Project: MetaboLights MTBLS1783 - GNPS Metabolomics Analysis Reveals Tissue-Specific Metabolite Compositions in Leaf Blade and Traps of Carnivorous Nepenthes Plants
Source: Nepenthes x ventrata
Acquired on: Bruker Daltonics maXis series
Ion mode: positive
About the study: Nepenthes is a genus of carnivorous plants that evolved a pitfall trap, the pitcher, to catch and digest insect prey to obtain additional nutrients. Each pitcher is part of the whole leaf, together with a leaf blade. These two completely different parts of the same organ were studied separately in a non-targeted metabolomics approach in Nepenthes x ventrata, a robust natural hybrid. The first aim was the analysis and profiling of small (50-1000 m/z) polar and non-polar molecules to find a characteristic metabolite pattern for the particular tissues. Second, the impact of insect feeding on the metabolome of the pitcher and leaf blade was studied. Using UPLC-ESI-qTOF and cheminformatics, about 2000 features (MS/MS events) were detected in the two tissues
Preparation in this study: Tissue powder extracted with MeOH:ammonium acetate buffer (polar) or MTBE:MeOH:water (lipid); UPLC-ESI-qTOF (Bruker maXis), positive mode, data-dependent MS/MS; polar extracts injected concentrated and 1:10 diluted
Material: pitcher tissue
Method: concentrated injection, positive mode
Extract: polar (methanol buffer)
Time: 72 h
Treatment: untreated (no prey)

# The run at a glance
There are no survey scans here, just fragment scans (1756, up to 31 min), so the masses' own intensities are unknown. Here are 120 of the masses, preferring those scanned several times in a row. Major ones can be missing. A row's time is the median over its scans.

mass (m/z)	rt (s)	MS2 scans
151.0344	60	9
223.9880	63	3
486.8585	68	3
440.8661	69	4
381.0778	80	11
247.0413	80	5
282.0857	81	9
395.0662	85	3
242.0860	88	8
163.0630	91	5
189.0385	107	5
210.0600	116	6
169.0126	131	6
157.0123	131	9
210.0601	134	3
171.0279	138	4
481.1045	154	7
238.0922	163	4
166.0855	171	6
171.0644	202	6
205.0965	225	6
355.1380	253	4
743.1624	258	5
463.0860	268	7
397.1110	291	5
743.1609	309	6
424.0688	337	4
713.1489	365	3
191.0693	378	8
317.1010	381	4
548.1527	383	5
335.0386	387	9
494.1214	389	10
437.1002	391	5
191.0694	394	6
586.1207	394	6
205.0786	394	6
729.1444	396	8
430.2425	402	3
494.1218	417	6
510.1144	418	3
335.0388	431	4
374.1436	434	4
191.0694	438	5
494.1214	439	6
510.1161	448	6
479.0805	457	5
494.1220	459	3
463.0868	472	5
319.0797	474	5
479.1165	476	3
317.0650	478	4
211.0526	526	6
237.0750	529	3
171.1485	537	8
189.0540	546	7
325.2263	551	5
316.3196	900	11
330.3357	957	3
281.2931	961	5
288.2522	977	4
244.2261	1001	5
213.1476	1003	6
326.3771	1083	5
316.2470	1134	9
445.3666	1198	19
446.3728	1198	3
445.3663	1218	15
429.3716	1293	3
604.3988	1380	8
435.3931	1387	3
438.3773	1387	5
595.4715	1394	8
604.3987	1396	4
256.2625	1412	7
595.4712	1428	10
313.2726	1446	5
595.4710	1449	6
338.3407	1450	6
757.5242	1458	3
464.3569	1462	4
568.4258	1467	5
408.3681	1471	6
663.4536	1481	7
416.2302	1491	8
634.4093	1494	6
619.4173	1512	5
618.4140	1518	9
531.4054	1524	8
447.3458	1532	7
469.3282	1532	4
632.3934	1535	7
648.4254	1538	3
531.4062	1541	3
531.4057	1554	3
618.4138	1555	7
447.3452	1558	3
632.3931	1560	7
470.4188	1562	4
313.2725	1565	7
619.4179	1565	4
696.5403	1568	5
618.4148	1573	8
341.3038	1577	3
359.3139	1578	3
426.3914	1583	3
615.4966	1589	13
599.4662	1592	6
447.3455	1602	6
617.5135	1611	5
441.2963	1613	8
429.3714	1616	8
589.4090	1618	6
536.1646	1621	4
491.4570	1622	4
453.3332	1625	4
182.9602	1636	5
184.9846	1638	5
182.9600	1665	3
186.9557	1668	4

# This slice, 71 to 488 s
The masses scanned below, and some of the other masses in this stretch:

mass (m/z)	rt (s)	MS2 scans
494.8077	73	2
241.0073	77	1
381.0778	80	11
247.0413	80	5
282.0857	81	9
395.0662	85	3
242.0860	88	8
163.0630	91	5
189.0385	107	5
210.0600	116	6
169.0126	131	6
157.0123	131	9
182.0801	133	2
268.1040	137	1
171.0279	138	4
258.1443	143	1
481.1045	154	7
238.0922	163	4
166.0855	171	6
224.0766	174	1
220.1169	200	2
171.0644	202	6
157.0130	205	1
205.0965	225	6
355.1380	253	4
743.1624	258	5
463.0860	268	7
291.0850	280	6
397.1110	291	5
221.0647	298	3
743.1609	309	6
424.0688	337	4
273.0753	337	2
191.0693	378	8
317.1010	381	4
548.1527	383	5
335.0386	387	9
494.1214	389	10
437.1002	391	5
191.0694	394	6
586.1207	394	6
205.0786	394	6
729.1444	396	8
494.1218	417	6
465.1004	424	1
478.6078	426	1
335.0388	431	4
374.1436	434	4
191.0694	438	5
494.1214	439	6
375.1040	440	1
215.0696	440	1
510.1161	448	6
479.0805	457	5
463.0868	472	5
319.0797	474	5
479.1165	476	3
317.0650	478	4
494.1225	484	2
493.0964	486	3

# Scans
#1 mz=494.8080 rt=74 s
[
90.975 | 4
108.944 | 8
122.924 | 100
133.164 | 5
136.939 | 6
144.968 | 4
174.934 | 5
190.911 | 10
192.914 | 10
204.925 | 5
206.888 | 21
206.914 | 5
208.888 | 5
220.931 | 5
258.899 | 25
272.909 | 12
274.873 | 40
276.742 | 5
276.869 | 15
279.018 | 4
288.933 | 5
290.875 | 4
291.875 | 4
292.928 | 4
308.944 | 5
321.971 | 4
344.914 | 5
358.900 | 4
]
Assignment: Likely inorganic or metal-containing ion. Confidence 0.65.

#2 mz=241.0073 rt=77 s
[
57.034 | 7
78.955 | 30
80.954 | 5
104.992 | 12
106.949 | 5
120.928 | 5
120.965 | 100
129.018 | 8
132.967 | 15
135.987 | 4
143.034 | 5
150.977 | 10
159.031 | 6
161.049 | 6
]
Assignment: Likely inorganic or metal-containing ion. Confidence 0.80.

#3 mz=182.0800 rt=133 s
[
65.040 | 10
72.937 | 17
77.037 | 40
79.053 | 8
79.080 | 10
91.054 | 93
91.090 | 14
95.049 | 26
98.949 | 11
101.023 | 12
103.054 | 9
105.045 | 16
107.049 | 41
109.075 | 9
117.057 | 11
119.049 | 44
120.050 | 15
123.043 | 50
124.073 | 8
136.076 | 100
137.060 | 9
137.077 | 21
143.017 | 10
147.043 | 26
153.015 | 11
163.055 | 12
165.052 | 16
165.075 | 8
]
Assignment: Likely Tyrosine, NC(Cc1ccc(O)cc1)C(=O)O (C9H11NO3, [M+H]+). Confidence 0.88. Class: Carboxylic acids and derivatives.
Possible structures for C9H11NO3 [M+H]+ (probability):
- Tyrosine, NC(Cc1ccc(O)cc1)C(=O)O 0.88
- other 0.12
Assigned peaks:
- 79.053 C6H7+
- 91.054 C7H7+ benzyl/tropylium
- 95.049 C6H7O+ from *c1ccc(O)cc1
- 101.023 C4H5O3+
- 103.054 C8H7+
- 107.049 C7H7O+ hydroxybenzyl
- 117.057 C8H7N+•
- 119.049 C8H7O+
- 123.043 C7H7O2+
- 136.076 C8H10NO+ tyrosine immonium
- 137.060 C8H9O2+
- 147.043 C9H7O2+

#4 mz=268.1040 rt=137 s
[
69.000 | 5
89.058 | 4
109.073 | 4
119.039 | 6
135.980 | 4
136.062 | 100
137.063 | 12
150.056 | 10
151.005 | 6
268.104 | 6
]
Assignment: Likely Adenosine, Nc1ncnc2c1ncn2C1OC(CO)C(O)C1O (C10H13N5O4, [M+H]+). A better scan would help confirm this. Confidence 0.76.
Possible structures for C10H13N5O4 [M+H]+ (probability):
- Adenosine, Nc1ncnc2c1ncn2C1OC(CO)C(O)C1O 0.76
- other 0.24
Assigned peaks:
- 136.062 C5H6N5+ protonated adenine
- 268.104 C10H14N5O4+ precursor

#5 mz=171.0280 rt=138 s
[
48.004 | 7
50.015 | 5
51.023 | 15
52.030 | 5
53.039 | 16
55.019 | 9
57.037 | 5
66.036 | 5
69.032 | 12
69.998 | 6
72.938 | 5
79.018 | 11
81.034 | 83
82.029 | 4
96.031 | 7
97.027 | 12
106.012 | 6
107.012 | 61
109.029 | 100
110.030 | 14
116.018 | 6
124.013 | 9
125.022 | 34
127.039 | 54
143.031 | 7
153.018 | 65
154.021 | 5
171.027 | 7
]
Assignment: Tentatively Gallic acid, O=C(O)c1cc(O)c(O)c(O)c1 or a related isomer (C7H6O5, [M+H]+). A better scan would help confirm this. Confidence 0.52.
Possible structures for C7H6O5 [M+H]+ (probability):
- Gallic acid, O=C(O)c1cc(O)c(O)c(O)c1 0.32
- 4-hydroxy-3,5-dioxocyclohexene-1-carboxylic acid, O=C(O)C1=CC(=O)C(O)C(=O)C1 0.04
- other 0.64
Assigned peaks:
- 51.023 C4H3+
- 53.039 C4H5+
- 69.032 C4H5O+
- 79.018 C5H3O+
- 81.034 C5H5O+
- 97.027 C5H5O2+
- 109.029 C6H5O2+
- 127.039 C6H7O3+
- 153.018 C7H5O4+
- 171.027 C7H7O5+ precursor

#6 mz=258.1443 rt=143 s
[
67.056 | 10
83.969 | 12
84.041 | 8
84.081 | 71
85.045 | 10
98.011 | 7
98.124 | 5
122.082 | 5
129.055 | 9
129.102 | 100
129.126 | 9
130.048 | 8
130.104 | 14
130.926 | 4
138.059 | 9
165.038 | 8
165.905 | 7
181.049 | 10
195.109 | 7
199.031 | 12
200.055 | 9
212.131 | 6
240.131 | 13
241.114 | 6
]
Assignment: Ion C11H20N3O4+, likely [M+H]+ of C11H19N3O4; structure open. Confidence 0.74. Class: Carboxylic acids and derivatives. A better scan would help confirm this.
Assigned peaks:
- 84.081 C5H10N+
- 122.082 C4H12NO3+
- 129.055 C6H9O3+
- 129.102 C6H13N2O+

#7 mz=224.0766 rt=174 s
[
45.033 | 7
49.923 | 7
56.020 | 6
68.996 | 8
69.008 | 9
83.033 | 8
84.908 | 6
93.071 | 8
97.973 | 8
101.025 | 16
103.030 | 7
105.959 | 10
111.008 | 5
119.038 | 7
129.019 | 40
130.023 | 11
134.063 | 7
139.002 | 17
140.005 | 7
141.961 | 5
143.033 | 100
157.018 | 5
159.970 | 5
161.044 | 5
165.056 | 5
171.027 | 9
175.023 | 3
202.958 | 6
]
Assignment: Fragments with one fitting formula: 45.033 C2H5O+.

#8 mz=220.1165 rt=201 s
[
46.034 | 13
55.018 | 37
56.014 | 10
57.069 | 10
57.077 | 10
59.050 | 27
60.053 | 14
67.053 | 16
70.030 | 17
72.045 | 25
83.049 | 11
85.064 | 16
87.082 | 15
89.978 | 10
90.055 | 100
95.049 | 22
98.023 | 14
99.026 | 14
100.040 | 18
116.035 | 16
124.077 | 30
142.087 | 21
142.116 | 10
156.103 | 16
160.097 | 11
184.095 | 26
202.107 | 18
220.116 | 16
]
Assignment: Tentatively pantothenic acid, CC(C)(CO)C(O)C(=O)NCCC(=O)O (C9H17NO5, [M+H]+). A better scan would help confirm this. Confidence 0.53.
Possible structures for C9H17NO5 [M+H]+ (probability):
- pantothenic acid, CC(C)(CO)C(O)C(=O)NCCC(=O)O 0.53
- 2-[(2,4-dihydroxy-3,3-dimethylbutanoyl)amino]propanoic acid, CC(NC(=O)C(O)C(C)(C)CO)C(=O)O 0.03
- other 0.44
Assigned peaks:
- 55.018 C3H3O+
- 57.069 C4H9+
- 59.050 C3H7O+
- 67.053 C5H7+
- 83.049 C5H7O+
- 90.055 C3H8NO2+
- 95.049 C6H7O+
- 98.023 C4H4NO2+
- 116.035 C4H6NO3+
- 142.087 C7H12NO2+
- 156.103 C8H14NO2+
- 160.097 C7H14NO3+
- 202.107 C9H16NO4+
- 220.116 C9H18NO5+ precursor

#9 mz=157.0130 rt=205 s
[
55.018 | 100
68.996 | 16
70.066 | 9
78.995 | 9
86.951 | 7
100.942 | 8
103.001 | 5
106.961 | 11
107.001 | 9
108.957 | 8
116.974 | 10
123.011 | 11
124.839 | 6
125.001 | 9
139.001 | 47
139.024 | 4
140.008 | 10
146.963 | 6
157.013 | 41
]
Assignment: Ion C6H5O5+, likely [M+H]+ of C6H4O5; structure open. A better scan would help confirm this. Confidence 0.85.
Assigned peaks:
- 55.018 C3H3O+
- 157.013 C6H5O5+ precursor

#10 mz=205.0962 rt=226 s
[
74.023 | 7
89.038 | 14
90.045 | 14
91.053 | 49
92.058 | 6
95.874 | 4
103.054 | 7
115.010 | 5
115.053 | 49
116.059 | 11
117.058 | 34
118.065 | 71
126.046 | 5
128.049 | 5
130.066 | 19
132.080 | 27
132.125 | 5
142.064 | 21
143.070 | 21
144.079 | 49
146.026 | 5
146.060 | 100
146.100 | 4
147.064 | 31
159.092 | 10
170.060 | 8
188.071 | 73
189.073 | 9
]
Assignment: Likely Tryptophan, NC(Cc1c[nH]c2ccccc12)C(=O)O (C11H12N2O2, [M+H]+). Confidence 0.82. Class: Indoles and derivatives.
Possible structures for C11H12N2O2 [M+H]+ (probability):
- Tryptophan, NC(Cc1c[nH]c2ccccc12)C(=O)O 0.82
- other 0.18
Assigned peaks:
- 89.038 C7H5+
- 103.054 C8H7+
- 115.053 C9H7+
- 117.058 C8H7N+•
- 118.065 C8H8N+ from *c1c[nH]c2ccccc12
- 128.049 C9H6N+
- 130.066 C9H8N+ indolylmethyl (quinolinium)
- 132.080 C9H10N+ from *Cc1c[nH]c2ccccc12
- 146.060 C9H8NO+
- 159.092 C10H11N2+ tryptophan immonium
- 170.060 C11H8NO+
- 188.071 C11H10NO2+

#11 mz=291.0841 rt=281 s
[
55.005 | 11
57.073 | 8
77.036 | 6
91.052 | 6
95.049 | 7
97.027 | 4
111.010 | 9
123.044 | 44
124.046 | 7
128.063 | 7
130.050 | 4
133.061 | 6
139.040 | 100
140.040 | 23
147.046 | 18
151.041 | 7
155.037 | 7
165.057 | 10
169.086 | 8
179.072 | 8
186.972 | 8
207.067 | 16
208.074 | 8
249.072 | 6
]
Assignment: Ion C15H15O6+, likely [M+H]+ of C15H14O6; structure open. A better scan would help confirm this. Confidence 0.75.
Possible structures for C15H14O6 [M+H]+ (probability):
- epicatechin, Oc1cc(O)c2c(c1)OC(c1ccc(O)c(O)c1)C(O)C2 0.21
- other 0.79
Assigned peaks:
- 95.049 C6H7O+
- 123.044 C7H7O2+
- 139.040 C7H7O3+

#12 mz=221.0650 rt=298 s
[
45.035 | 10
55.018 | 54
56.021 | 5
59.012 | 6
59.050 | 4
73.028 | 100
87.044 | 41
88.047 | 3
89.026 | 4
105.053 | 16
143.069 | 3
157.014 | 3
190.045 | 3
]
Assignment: Ion formula probably C8H13O7+. Another ion of the same compound would help confirm this. Confidence 0.89.
Assigned peaks:
- 55.018 C3H3O+
- 73.028 C3H5O2+
- 87.044 C4H7O2+

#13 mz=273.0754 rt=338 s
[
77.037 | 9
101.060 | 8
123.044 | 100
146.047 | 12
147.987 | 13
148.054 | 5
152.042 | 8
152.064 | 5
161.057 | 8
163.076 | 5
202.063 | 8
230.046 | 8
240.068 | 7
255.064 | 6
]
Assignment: Composition C15H13O5+; not identified further. A better scan would help confirm this. Confidence 0.95.
Assigned peaks:
- 123.044 C7H7O2+
- 255.064 C15H11O4+

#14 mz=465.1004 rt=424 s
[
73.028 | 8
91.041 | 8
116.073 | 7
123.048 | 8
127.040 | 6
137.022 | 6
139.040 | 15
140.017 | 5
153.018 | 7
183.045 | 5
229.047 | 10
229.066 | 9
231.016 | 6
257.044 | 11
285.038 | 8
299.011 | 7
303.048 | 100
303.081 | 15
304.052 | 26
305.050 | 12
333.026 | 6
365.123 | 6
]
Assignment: Composition C21H21O12+; not identified further.

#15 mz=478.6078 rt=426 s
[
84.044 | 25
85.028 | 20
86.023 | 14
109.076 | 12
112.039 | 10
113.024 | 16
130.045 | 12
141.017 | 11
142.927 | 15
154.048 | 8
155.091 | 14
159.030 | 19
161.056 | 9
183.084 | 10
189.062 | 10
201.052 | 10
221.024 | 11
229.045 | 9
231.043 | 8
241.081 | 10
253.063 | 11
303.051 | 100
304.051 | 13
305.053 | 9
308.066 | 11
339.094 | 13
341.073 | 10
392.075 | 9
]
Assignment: Fragments with one fitting formula: 112.039 C5H6NO2+, 86.023 C3H4NO2+, 85.028 C4H5O2+, 84.044 C4H6NO+. Often a marker: 84.044 (glutamate or glutamine fragment); isomers are possible.

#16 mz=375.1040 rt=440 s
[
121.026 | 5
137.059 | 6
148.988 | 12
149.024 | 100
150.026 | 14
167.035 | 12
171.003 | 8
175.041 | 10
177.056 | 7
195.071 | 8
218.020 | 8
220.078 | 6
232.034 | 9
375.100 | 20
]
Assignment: Composition C17H20NaO8+; not identified further. Another ion of the same compound would help confirm this. Confidence 0.92.
Assigned peaks:
- 121.026 C5H6NaO2+
- 137.059 C8H9O2+
- 149.024 C8H5O3+
- 375.100 C17H20NaO8+ precursor

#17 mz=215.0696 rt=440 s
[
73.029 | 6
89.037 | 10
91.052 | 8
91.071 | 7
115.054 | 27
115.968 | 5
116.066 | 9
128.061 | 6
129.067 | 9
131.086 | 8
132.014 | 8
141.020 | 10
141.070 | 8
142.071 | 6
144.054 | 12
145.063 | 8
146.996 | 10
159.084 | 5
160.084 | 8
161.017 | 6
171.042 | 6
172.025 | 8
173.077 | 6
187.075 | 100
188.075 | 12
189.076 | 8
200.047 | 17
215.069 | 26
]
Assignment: Composition C13H11O3+; not identified further. Confidence 0.96.
Assigned peaks:
- 73.029 C3H5O2+
- 115.054 C9H7+
- 131.086 C10H11+
- 141.070 C11H9+
- 187.075 C12H11O2+
- 200.047 C12H8O3+•
- 215.069 C13H11O3+ precursor

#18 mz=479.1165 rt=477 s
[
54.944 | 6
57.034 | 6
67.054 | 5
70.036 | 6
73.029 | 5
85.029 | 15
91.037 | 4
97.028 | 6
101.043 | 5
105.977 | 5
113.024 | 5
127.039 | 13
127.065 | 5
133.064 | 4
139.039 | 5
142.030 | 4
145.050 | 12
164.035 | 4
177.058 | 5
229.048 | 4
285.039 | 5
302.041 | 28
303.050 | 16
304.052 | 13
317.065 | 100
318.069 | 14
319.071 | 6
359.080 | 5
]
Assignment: Composition C22H23O12+; not identified further. Confidence 1.00. Class: Flavonoids.
Assigned peaks:
- 57.034 C3H5O+
- 67.054 C5H7+
- 73.029 C3H5O2+
- 85.029 C4H5O2+
- 97.028 C5H5O2+
- 113.024 C5H5O3+
- 127.039 C6H7O3+
- 133.064 C9H9O+
- 139.039 C7H7O3+
- 145.050 C6H9O4+
- 285.039 C15H9O6+
- 302.041 C15H10O7+•
- 303.050 C15H11O7+
- 317.065 C16H13O7+

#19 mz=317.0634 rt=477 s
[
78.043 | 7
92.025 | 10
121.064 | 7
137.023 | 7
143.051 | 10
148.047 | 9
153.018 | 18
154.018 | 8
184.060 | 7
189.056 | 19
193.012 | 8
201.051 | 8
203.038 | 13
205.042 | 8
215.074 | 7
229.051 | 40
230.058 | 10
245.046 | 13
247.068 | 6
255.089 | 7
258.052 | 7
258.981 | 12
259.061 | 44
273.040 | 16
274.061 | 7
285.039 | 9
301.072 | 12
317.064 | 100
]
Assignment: Composition C16H13O7+; not identified further. A better scan would help confirm this.

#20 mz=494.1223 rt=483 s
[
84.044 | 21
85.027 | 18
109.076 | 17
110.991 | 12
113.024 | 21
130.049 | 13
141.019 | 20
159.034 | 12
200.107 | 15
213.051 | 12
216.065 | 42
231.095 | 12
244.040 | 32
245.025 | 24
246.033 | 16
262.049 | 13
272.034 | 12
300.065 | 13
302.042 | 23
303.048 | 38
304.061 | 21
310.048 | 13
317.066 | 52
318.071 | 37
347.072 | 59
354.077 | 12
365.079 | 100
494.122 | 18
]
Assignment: Ion C21H24N3O9S+, likely [M+H]+ of C21H23N3O9S; structure open. Confidence 0.79.
Possible structures for C21H23N3O9S [M+H]+ (probability):
- CC1=C(SCC(NC(=O)CCC(N)C(=O)O)C(=O)NCC(=O)O)C(=O)c2c(O)cccc2C1=O 0.32
- other 0.68
Assigned peaks:
- 84.044 C4H6NO+
- 109.076 C6H9N2+
- 110.991 C5H3OS+
- 130.049 C5H8NO3+
- 200.107 C13H14NO+
- 213.051 C8H9N2O5+
- 231.095 C13H15N2S+
- 244.040 C4H10N3O9+
- 272.034 C9H10N3O5S+
- 304.061 C18H10NO4+
- 310.048 C12H12N3O5S+
- 317.066 C16H13O7+
- 318.071 C14H12N3O6+
- 347.072 C19H13N3O2S+•
- 354.077 C16H18O7S+•
- 365.079 C16H17N2O6S+
- 494.122 C21H24N3O9S+ precursor

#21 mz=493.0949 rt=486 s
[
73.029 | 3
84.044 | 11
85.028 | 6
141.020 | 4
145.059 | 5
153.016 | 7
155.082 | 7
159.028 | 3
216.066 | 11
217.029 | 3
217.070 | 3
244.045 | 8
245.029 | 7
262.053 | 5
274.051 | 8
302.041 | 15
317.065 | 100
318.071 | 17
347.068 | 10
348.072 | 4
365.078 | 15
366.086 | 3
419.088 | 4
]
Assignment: Likely COc1cc(-c2oc3cc(O)cc(O)c3c(=O)c2OC2OC(C(=O)O)C(O)C(O)C2O)ccc1O or a close isomer (C22H20O13, [M+H]+). Confidence 0.85. Class: Flavonoids.
Possible structures for C22H20O13 [M+H]+ (probability):
- COc1cc(-c2oc3cc(O)cc(O)c3c(=O)c2OC2OC(C(=O)O)C(O)C(O)C2O)ccc1O 0.44
- COc1cc(-c2oc3cc(O)cc(O)c3c(=O)c2OC(=O)C(O)C(O)C(O)C(O)C=O)ccc1O 0.06
- other 0.50
Assigned peaks:
- 85.028 C4H5O2+
- 245.029 C9H9O8+
- 302.041 C15H10O7+•
- 317.065 C16H13O7+

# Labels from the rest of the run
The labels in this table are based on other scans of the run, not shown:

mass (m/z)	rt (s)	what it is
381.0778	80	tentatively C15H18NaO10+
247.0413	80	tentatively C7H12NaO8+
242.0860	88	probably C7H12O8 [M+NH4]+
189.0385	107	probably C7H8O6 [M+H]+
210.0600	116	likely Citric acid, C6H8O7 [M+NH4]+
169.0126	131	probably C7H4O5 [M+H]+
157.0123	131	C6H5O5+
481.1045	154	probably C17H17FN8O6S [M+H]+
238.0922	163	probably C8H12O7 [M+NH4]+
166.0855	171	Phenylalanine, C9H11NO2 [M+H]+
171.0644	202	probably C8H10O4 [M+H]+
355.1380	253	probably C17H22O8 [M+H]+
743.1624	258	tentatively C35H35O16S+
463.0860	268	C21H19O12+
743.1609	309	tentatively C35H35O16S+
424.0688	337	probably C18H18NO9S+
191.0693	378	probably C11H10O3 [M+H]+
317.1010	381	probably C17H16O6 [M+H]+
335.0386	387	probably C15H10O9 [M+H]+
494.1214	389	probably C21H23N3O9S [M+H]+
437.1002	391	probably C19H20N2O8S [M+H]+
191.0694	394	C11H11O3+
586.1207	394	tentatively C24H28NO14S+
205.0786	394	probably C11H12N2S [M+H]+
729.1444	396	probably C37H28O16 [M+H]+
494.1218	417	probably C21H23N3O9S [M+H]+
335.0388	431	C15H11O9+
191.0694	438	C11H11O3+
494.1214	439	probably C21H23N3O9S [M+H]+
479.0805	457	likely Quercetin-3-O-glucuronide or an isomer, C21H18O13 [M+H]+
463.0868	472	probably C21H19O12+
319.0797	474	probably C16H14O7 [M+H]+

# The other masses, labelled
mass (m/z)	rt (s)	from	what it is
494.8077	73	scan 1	probably an inorganic or metal-containing ion
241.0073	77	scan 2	probably an inorganic or metal-containing ion
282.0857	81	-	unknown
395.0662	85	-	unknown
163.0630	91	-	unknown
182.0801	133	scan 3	likely Tyrosine, C9H11NO3 [M+H]+
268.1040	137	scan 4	likely Adenosine, C10H13N5O4 [M+H]+
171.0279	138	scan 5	tentatively Gallic acid or an isomer, C7H6O5 [M+H]+
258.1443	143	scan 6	probably C11H19N3O4 [M+H]+
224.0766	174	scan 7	unknown
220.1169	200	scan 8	tentatively pantothenic acid, C9H17NO5 [M+H]+
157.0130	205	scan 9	probably C6H4O5 [M+H]+
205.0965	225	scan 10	likely Tryptophan, C11H12N2O2 [M+H]+
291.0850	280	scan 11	probably C15H14O6 [M+H]+
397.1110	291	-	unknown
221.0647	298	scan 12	tentatively C8H13O7+
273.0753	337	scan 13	probably C15H13O5+
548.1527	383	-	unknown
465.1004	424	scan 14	probably C21H21O12+
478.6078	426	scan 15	unknown
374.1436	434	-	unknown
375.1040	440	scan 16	probably C17H20NaO8+
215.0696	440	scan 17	C13H11O3+
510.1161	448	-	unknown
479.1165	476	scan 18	C22H23O12+
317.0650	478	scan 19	probably C16H13O7+
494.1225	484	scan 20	probably C21H23N3O9S [M+H]+
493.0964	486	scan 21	likely COc1cc(-c2oc3cc(O)cc(O)c3c(=O)c2OC2OC(C(=O)O)C(O)C(O)C2O)ccc1O or an isomer, C22H20O13 [M+H]+